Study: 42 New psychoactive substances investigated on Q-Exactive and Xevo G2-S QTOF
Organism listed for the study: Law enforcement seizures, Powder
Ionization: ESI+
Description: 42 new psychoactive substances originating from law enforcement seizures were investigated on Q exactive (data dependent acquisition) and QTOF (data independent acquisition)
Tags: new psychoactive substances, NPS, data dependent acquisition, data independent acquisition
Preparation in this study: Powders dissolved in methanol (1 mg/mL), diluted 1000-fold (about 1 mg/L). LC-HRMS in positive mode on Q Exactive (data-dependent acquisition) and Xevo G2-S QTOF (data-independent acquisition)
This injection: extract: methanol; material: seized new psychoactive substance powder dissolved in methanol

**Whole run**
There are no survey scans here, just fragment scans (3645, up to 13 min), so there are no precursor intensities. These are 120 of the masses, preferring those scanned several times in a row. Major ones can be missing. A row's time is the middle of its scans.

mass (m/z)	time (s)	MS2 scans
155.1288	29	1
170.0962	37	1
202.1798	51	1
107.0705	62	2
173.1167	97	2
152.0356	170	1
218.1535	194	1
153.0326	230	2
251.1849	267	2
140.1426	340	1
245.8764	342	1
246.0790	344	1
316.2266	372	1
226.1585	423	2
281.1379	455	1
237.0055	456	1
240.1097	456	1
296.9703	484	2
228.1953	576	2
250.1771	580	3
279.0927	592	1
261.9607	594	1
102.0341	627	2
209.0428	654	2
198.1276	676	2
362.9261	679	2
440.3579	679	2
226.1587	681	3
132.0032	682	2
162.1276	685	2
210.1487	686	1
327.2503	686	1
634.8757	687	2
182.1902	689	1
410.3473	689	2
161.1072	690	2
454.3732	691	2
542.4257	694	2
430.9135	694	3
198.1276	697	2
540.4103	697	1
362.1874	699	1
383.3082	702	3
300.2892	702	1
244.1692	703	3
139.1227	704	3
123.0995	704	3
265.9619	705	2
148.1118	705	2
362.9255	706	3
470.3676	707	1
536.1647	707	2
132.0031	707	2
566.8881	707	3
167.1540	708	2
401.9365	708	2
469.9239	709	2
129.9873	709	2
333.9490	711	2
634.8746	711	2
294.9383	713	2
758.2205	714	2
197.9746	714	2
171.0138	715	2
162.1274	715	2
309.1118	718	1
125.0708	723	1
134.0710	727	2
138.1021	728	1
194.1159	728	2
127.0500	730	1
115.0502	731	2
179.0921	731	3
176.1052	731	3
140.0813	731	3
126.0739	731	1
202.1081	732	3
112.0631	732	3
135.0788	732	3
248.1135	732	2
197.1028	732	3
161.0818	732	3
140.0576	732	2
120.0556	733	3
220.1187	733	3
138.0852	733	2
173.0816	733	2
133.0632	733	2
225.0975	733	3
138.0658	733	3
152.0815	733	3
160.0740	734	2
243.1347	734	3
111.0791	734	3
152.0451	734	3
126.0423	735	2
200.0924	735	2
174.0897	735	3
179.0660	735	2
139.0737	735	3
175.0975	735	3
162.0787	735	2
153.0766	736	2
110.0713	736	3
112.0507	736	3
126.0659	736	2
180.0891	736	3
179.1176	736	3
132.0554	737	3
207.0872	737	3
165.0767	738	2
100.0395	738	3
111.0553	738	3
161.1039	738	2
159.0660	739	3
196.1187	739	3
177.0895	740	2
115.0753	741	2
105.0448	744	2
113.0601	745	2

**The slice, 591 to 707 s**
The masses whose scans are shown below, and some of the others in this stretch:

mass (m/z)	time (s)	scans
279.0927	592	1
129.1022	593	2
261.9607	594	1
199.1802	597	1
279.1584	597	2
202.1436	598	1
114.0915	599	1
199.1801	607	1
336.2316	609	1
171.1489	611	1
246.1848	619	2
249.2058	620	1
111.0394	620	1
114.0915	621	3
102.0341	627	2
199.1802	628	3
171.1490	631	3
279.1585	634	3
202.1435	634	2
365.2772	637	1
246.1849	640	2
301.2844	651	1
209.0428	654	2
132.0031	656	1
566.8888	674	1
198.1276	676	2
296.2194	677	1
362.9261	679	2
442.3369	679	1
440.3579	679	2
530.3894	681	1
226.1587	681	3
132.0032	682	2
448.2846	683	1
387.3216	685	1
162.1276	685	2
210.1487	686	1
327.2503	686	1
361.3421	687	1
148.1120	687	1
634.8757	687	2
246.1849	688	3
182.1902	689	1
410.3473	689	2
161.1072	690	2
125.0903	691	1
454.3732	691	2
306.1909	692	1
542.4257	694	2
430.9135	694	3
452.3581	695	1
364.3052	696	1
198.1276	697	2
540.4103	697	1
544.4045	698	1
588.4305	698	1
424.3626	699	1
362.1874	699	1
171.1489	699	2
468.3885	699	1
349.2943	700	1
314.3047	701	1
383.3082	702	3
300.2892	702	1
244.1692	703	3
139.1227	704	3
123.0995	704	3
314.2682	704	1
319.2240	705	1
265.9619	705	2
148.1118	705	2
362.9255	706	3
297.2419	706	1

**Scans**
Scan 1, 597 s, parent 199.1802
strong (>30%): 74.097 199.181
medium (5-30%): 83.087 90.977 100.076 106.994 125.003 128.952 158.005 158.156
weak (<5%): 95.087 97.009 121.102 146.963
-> Ion C11H23N2O+, likely [M+H]+ of C11H22N2O; structure open. Likely class: Organic carbonic acids and derivatives.
Candidates for C11H22N2O [M+H]+, with the chance of each: 3-cyclohexyl-1,1-diethylurea, CCN(CC)C(=O)NC1CCCCC1, p=36%; something else, p=64%

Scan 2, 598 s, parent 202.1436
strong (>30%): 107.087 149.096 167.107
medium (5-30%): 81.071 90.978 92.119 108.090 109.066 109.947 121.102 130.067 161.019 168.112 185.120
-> Ion C10H20NO3+, likely [M+NH4]+ of C10H16O3; structure open. Likely class: Lactones.
Candidates for C10H16O3 [M+NH4]+, with the chance of each: CC(=O)CCCCC1CCC(=O)O1 (in silico), p=17%; CC(=O)CCC1CC(=O)OC1(C)C, p=3%; 6,6-dimethyl-5-(2-oxopropyl)oxan-2-one, CC(=O)CC1CCC(=O)OC1(C)C, p=3%; something else, p=77%

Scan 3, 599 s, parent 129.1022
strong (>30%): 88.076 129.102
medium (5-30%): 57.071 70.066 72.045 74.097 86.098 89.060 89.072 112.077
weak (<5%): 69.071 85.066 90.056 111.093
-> The ion is C6H13N2O+.

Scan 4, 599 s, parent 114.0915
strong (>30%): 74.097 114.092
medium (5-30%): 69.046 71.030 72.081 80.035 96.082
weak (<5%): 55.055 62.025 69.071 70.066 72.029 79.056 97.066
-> Ion C6H12NO+, likely [M+H]+ of C6H11NO; structure open.
Candidates for C6H11NO [M+H]+, with the chance of each: Caprolactam, OC1=NCCCCC1, p=39%; azepan-4-one, O=C1CCCNCC1, p=3%; 2-Acetylpyrrolidine, CC(=O)C1CCCN1, p=3%; something else, p=55%

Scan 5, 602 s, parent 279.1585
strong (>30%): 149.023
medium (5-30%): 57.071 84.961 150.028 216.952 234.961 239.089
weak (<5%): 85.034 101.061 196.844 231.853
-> Ion C16H23O4+, likely [M+H]+ of C16H22O4; structure open. Likely class: Benzene and substituted derivatives.

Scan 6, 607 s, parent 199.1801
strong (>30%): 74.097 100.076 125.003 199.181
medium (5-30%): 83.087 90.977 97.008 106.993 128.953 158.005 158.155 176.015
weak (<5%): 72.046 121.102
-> Ion C11H23N2O+, likely [M+H]+ of C11H22N2O; structure open. Likely class: Organic carbonic acids and derivatives.
Candidates for C11H22N2O [M+H]+, with the chance of each: 3-cyclohexyl-1,1-diethylurea, CCN(CC)C(=O)NC1CCCCC1, p=36%; something else, p=64%

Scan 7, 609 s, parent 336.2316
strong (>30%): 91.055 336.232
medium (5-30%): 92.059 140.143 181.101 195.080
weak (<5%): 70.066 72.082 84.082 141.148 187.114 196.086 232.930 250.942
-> Best ion formula, uncertain: C23H30NO+.

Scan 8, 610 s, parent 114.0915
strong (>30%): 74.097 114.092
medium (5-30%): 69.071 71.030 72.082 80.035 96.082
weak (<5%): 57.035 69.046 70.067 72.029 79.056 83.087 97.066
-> Ion C6H12NO+, likely [M+H]+ of C6H11NO; structure open.
Candidates for C6H11NO [M+H]+, with the chance of each: Caprolactam, OC1=NCCCCC1, p=39%; azepan-4-one, O=C1CCCNCC1, p=3%; 2-Acetylpyrrolidine, CC(=O)C1CCCN1, p=3%; something else, p=55%

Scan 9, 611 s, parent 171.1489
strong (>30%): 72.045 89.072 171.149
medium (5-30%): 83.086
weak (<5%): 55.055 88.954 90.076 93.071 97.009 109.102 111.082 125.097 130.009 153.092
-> Ion C9H19N2O+, likely [M+H]+ of C9H18N2O; structure open.
Candidates for C9H18N2O [M+H]+, with the chance of each: 3-Cyclohexyl-1,1-dimethylurea, CN(C)C(=O)NC1CCCCC1, p=49%; something else, p=51%

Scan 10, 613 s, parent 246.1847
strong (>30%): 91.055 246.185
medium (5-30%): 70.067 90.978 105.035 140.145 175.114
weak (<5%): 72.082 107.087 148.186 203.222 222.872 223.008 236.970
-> Tentatively alpha-PHP, CCCCC(C(=O)c1ccccc1)N1CCCC1 (C16H23NO, [M+H]+). Likely class: Organooxygen compounds.
Candidates for C16H23NO [M+H]+, with the chance of each: alpha-PHP, CCCCC(C(=O)c1ccccc1)N1CCCC1, p=63%; 4-methyl-1-phenyl-2-pyrrolidin-1-ylpentan-1-one, CC(C)CC(C(=O)c1ccccc1)N1CCCC1, p=4%; something else, p=33%

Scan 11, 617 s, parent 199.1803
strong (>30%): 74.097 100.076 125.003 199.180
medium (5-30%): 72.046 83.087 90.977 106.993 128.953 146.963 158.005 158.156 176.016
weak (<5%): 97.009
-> Ion C11H23N2O+, likely [M+H]+ of C11H22N2O; structure open. Likely class: Organic carbonic acids and derivatives.
Candidates for C11H22N2O [M+H]+, with the chance of each: 3-cyclohexyl-1,1-diethylurea, CCN(CC)C(=O)NC1CCCCC1, p=36%; something else, p=64%

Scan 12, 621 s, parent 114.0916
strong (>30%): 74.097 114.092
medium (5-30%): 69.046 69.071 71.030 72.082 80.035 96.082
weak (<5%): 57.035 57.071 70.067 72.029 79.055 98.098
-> Ion C6H12NO+, likely [M+H]+ of C6H11NO; structure open.
Candidates for C6H11NO [M+H]+, with the chance of each: Caprolactam, OC1=NCCCCC1, p=39%; azepan-4-one, O=C1CCCNCC1, p=3%; 2-Acetylpyrrolidine, CC(=O)C1CCCN1, p=3%; something else, p=55%

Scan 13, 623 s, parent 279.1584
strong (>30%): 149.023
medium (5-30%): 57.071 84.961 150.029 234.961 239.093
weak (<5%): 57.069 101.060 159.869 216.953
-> Ion C16H23O4+, likely [M+H]+ of C16H22O4; structure open.
Candidates for C16H22O4 [M+H]+, with the chance of each: Dibutyl phthalate, CCCCOC(=O)c1ccccc1C(=O)OCCCC, p=26%; Diisobutyl phthalate, CC(C)COC(=O)c1ccccc1C(=O)OCC(C)C, p=8%; something else, p=66%

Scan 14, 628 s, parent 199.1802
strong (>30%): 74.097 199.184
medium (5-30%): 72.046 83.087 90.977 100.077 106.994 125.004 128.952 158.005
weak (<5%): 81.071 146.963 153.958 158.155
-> Ion C11H23N2O+, likely [M+H]+ of C11H22N2O; structure open. Likely class: Organic carbonic acids and derivatives.
Candidates for C11H22N2O [M+H]+, with the chance of each: 3-cyclohexyl-1,1-diethylurea, CCN(CC)C(=O)NC1CCCCC1, p=36%; something else, p=64%

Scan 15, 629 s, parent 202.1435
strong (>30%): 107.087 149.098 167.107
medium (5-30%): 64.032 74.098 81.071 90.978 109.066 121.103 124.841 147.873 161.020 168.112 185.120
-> Ion C10H20NO3+, likely [M+NH4]+ of C10H16O3; structure open.
Candidates for C10H16O3 [M+NH4]+, with the chance of each: CC(=O)CCCCC1CCC(=O)O1 (in silico), p=17%; CC(=O)CCC1CC(=O)OC1(C)C, p=3%; 6,6-dimethyl-5-(2-oxopropyl)oxan-2-one, CC(=O)CC1CCC(=O)OC1(C)C, p=3%; something else, p=77%

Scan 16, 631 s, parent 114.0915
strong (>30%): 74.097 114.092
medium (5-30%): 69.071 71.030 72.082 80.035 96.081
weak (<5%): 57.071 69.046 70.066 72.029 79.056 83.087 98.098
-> Ion C6H12NO+, likely [M+H]+ of C6H11NO; structure open.
Candidates for C6H11NO [M+H]+, with the chance of each: Caprolactam, OC1=NCCCCC1, p=39%; azepan-4-one, O=C1CCCNCC1, p=3%; 2-Acetylpyrrolidine, CC(=O)C1CCCN1, p=3%; something else, p=55%

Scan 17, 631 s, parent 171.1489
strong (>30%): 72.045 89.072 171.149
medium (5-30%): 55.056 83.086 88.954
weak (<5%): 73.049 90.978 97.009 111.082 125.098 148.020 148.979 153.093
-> Ion C9H19N2O+, likely [M+H]+ of C9H18N2O; structure open.
Candidates for C9H18N2O [M+H]+, with the chance of each: 3-Cyclohexyl-1,1-dimethylurea, CN(C)C(=O)NC1CCCCC1, p=50%; something else, p=50%

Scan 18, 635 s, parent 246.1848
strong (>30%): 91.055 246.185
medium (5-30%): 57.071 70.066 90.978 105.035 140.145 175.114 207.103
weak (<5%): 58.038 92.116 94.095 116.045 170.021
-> Tentatively alpha-PHP, CCCCC(C(=O)c1ccccc1)N1CCCC1 (C16H23NO, [M+H]+). Likely class: Organooxygen compounds.
Candidates for C16H23NO [M+H]+, with the chance of each: alpha-PHP, CCCCC(C(=O)c1ccccc1)N1CCCC1, p=62%; 4-methyl-1-phenyl-2-pyrrolidin-1-ylpentan-1-one, CC(C)CC(C(=O)c1ccccc1)N1CCCC1, p=4%; something else, p=34%

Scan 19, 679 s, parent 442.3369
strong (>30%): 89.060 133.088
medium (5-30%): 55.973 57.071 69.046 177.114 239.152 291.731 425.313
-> Ion C21H48NO8+, likely [M+NH4]+ of C21H44O8; structure open. Likely class: Organooxygen compounds.
Candidates for C21H44O8 [M+NH4]+, with the chance of each: CCCCCCCOCCOCCOCCOCCOCCOCCOCCO, p=48%; CCC(C)CCCOCCOCCOCCOCCOCCOCCOCCO, p=6%; something else, p=46%

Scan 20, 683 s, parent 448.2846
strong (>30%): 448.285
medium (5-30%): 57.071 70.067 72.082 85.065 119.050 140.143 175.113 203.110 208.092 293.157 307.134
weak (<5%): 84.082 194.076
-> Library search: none. Formula: undetermined. By mass alone: 140.143 C9H18N+, 84.082 C5H10N+, 72.082 C4H10N+, 70.067 C4H8N+, 57.071 C4H9+. Possible markers: 70.067 (proline immonium).

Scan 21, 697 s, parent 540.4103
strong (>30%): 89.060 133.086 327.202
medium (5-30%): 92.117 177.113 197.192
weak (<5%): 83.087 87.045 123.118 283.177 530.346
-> Ion C27H58NO9+, likely [M+NH4]+ of C27H54O9; structure open.
Candidates for C27H54O9 [M+NH4]+, with the chance of each: CCCCCCCCCCCCCOCCOCCOCCOCCOCCOCCOCC(=O)O, p=27%; CCCCCCCCCCCCCOC(=O)COCCOCCOCCOCCOCCOCCO (in silico), p=3%; something else, p=70%

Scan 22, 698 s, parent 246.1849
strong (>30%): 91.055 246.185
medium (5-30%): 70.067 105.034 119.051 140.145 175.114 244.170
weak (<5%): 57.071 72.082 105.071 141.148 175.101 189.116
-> Tentatively alpha-PHP, CCCCC(C(=O)c1ccccc1)N1CCCC1 (C16H23NO, [M+H]+). Likely class: Organooxygen compounds.
Candidates for C16H23NO [M+H]+, with the chance of each: alpha-PHP, CCCCC(C(=O)c1ccccc1)N1CCCC1, p=62%; 4-methyl-1-phenyl-2-pyrrolidin-1-ylpentan-1-one, CC(C)CC(C(=O)c1ccccc1)N1CCCC1, p=4%; something else, p=34%

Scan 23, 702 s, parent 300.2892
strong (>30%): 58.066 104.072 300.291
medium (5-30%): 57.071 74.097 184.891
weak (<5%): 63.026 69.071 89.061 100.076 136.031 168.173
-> The ion is C18H38NO2+.

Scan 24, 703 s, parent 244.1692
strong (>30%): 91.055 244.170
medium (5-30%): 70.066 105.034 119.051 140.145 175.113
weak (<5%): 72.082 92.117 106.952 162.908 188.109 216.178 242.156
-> Best ion formula, uncertain: C16H22NO+.

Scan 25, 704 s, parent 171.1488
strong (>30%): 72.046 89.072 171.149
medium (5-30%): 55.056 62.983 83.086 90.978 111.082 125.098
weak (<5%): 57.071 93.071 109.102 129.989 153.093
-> [M+H]+ of C9H18N2O, probably 3-Cyclohexyl-1,1-dimethylurea, CN(C)C(=O)NC1CCCCC1.
Candidates for C9H18N2O [M+H]+, with the chance of each: 3-Cyclohexyl-1,1-dimethylurea, CN(C)C(=O)NC1CCCCC1, p=71%; something else, p=29%

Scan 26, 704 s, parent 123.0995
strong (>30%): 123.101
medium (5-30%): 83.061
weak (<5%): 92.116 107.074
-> Best ion formula, uncertain: C8H12N+. The selected precursor is its M+1 isotope peak.

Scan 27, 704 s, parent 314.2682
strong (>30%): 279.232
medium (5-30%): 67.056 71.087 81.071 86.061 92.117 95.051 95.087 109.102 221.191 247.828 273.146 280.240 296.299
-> The ion is C18H36NO3+.

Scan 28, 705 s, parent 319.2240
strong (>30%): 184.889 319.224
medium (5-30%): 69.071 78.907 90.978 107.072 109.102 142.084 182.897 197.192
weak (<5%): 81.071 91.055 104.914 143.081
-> The ion is C18H32NaO3+. This ion alone may not settle the call.

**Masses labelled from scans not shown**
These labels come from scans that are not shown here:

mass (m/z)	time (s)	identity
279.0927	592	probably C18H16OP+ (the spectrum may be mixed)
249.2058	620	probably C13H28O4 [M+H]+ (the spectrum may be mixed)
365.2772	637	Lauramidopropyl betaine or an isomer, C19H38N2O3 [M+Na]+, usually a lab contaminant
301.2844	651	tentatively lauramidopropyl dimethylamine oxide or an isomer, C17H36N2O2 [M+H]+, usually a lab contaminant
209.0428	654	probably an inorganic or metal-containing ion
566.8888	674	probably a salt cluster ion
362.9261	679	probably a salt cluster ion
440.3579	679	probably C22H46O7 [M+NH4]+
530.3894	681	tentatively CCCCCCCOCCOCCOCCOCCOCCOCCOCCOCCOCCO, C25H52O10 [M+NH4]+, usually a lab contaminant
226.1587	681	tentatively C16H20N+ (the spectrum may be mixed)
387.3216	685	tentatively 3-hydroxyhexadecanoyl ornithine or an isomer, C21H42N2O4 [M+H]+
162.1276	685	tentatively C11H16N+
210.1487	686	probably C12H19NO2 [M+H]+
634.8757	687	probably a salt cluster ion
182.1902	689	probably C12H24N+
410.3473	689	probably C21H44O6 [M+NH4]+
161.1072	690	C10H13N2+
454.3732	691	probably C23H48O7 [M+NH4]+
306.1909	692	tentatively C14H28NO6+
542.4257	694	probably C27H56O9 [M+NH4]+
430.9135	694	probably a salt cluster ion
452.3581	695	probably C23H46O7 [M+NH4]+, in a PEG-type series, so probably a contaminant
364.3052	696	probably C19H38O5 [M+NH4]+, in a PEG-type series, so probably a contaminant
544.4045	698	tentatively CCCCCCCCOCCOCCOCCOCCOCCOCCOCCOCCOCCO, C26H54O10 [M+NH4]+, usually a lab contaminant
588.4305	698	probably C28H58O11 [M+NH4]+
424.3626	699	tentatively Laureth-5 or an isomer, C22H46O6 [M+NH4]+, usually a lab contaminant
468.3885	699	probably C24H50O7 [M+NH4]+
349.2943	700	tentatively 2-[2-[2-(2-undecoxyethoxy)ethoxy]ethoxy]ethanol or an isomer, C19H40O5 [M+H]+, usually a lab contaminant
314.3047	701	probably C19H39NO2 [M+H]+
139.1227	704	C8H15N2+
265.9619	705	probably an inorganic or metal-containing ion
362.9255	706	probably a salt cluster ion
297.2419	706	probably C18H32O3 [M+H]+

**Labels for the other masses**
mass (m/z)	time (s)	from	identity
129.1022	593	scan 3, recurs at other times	C6H13N2O+ (perhaps background, or a peak's tail)
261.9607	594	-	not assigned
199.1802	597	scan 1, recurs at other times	probably C11H22N2O [M+H]+ (perhaps background, or a peak's tail)
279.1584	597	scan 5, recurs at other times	probably C16H22O4 [M+H]+ (perhaps background, or a peak's tail)
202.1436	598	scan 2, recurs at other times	probably C10H16O3 [M+NH4]+ (perhaps background, or a peak's tail)
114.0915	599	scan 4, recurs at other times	probably C6H11NO [M+H]+ (perhaps background, or a peak's tail)
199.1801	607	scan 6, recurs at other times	probably C11H22N2O [M+H]+ (perhaps background, or a peak's tail)
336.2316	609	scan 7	tentatively C23H30NO+
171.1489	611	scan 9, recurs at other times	probably C9H18N2O [M+H]+ (perhaps background, or a peak's tail)
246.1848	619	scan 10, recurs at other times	tentatively alpha-PHP, C16H23NO [M+H]+ (perhaps background, or a peak's tail)
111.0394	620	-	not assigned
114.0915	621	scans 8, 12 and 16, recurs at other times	probably C6H11NO [M+H]+ (perhaps background, or a peak's tail)
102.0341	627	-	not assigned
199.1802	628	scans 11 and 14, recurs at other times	probably C11H22N2O [M+H]+ (perhaps background, or a peak's tail)
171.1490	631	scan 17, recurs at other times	probably C9H18N2O [M+H]+ (perhaps background, or a peak's tail)
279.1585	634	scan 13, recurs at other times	probably C16H22O4 [M+H]+ (perhaps background, or a peak's tail)
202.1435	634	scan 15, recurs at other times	probably C10H16O3 [M+NH4]+ (perhaps background, or a peak's tail)
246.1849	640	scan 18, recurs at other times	tentatively alpha-PHP, C16H23NO [M+H]+ (perhaps background, or a peak's tail)
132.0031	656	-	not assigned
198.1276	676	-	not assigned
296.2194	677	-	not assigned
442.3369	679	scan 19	probably C21H44O8 [M+NH4]+
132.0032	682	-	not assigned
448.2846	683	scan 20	not assigned
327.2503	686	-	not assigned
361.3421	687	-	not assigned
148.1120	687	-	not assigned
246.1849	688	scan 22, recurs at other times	tentatively alpha-PHP, C16H23NO [M+H]+ (perhaps background, or a peak's tail)
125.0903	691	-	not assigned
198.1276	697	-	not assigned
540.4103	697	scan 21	probably C27H54O9 [M+NH4]+, in a PEG-type series, so probably a contaminant
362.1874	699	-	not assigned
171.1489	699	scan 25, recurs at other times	likely 3-Cyclohexyl-1,1-dimethylurea, C9H18N2O [M+H]+ (perhaps background, or a peak's tail)
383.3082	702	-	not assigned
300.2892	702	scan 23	C18H38NO2+
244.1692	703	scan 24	tentatively C16H22NO+
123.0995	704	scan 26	perhaps an isotope peak of C8H12N+
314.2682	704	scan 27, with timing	probably [M+NH4]+ of the molecule that gives 297.2419 (C18H32O3)
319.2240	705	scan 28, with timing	probably [M+Na]+ of the molecule that gives 297.2419 (C18H32O3)
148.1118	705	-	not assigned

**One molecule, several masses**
- At 706 s, 3 masses probably come from one molecule, C18H32O3: 297.2419 [M+H]+, 319.2240 [M+Na]+ and 314.2682 [M+NH4]+.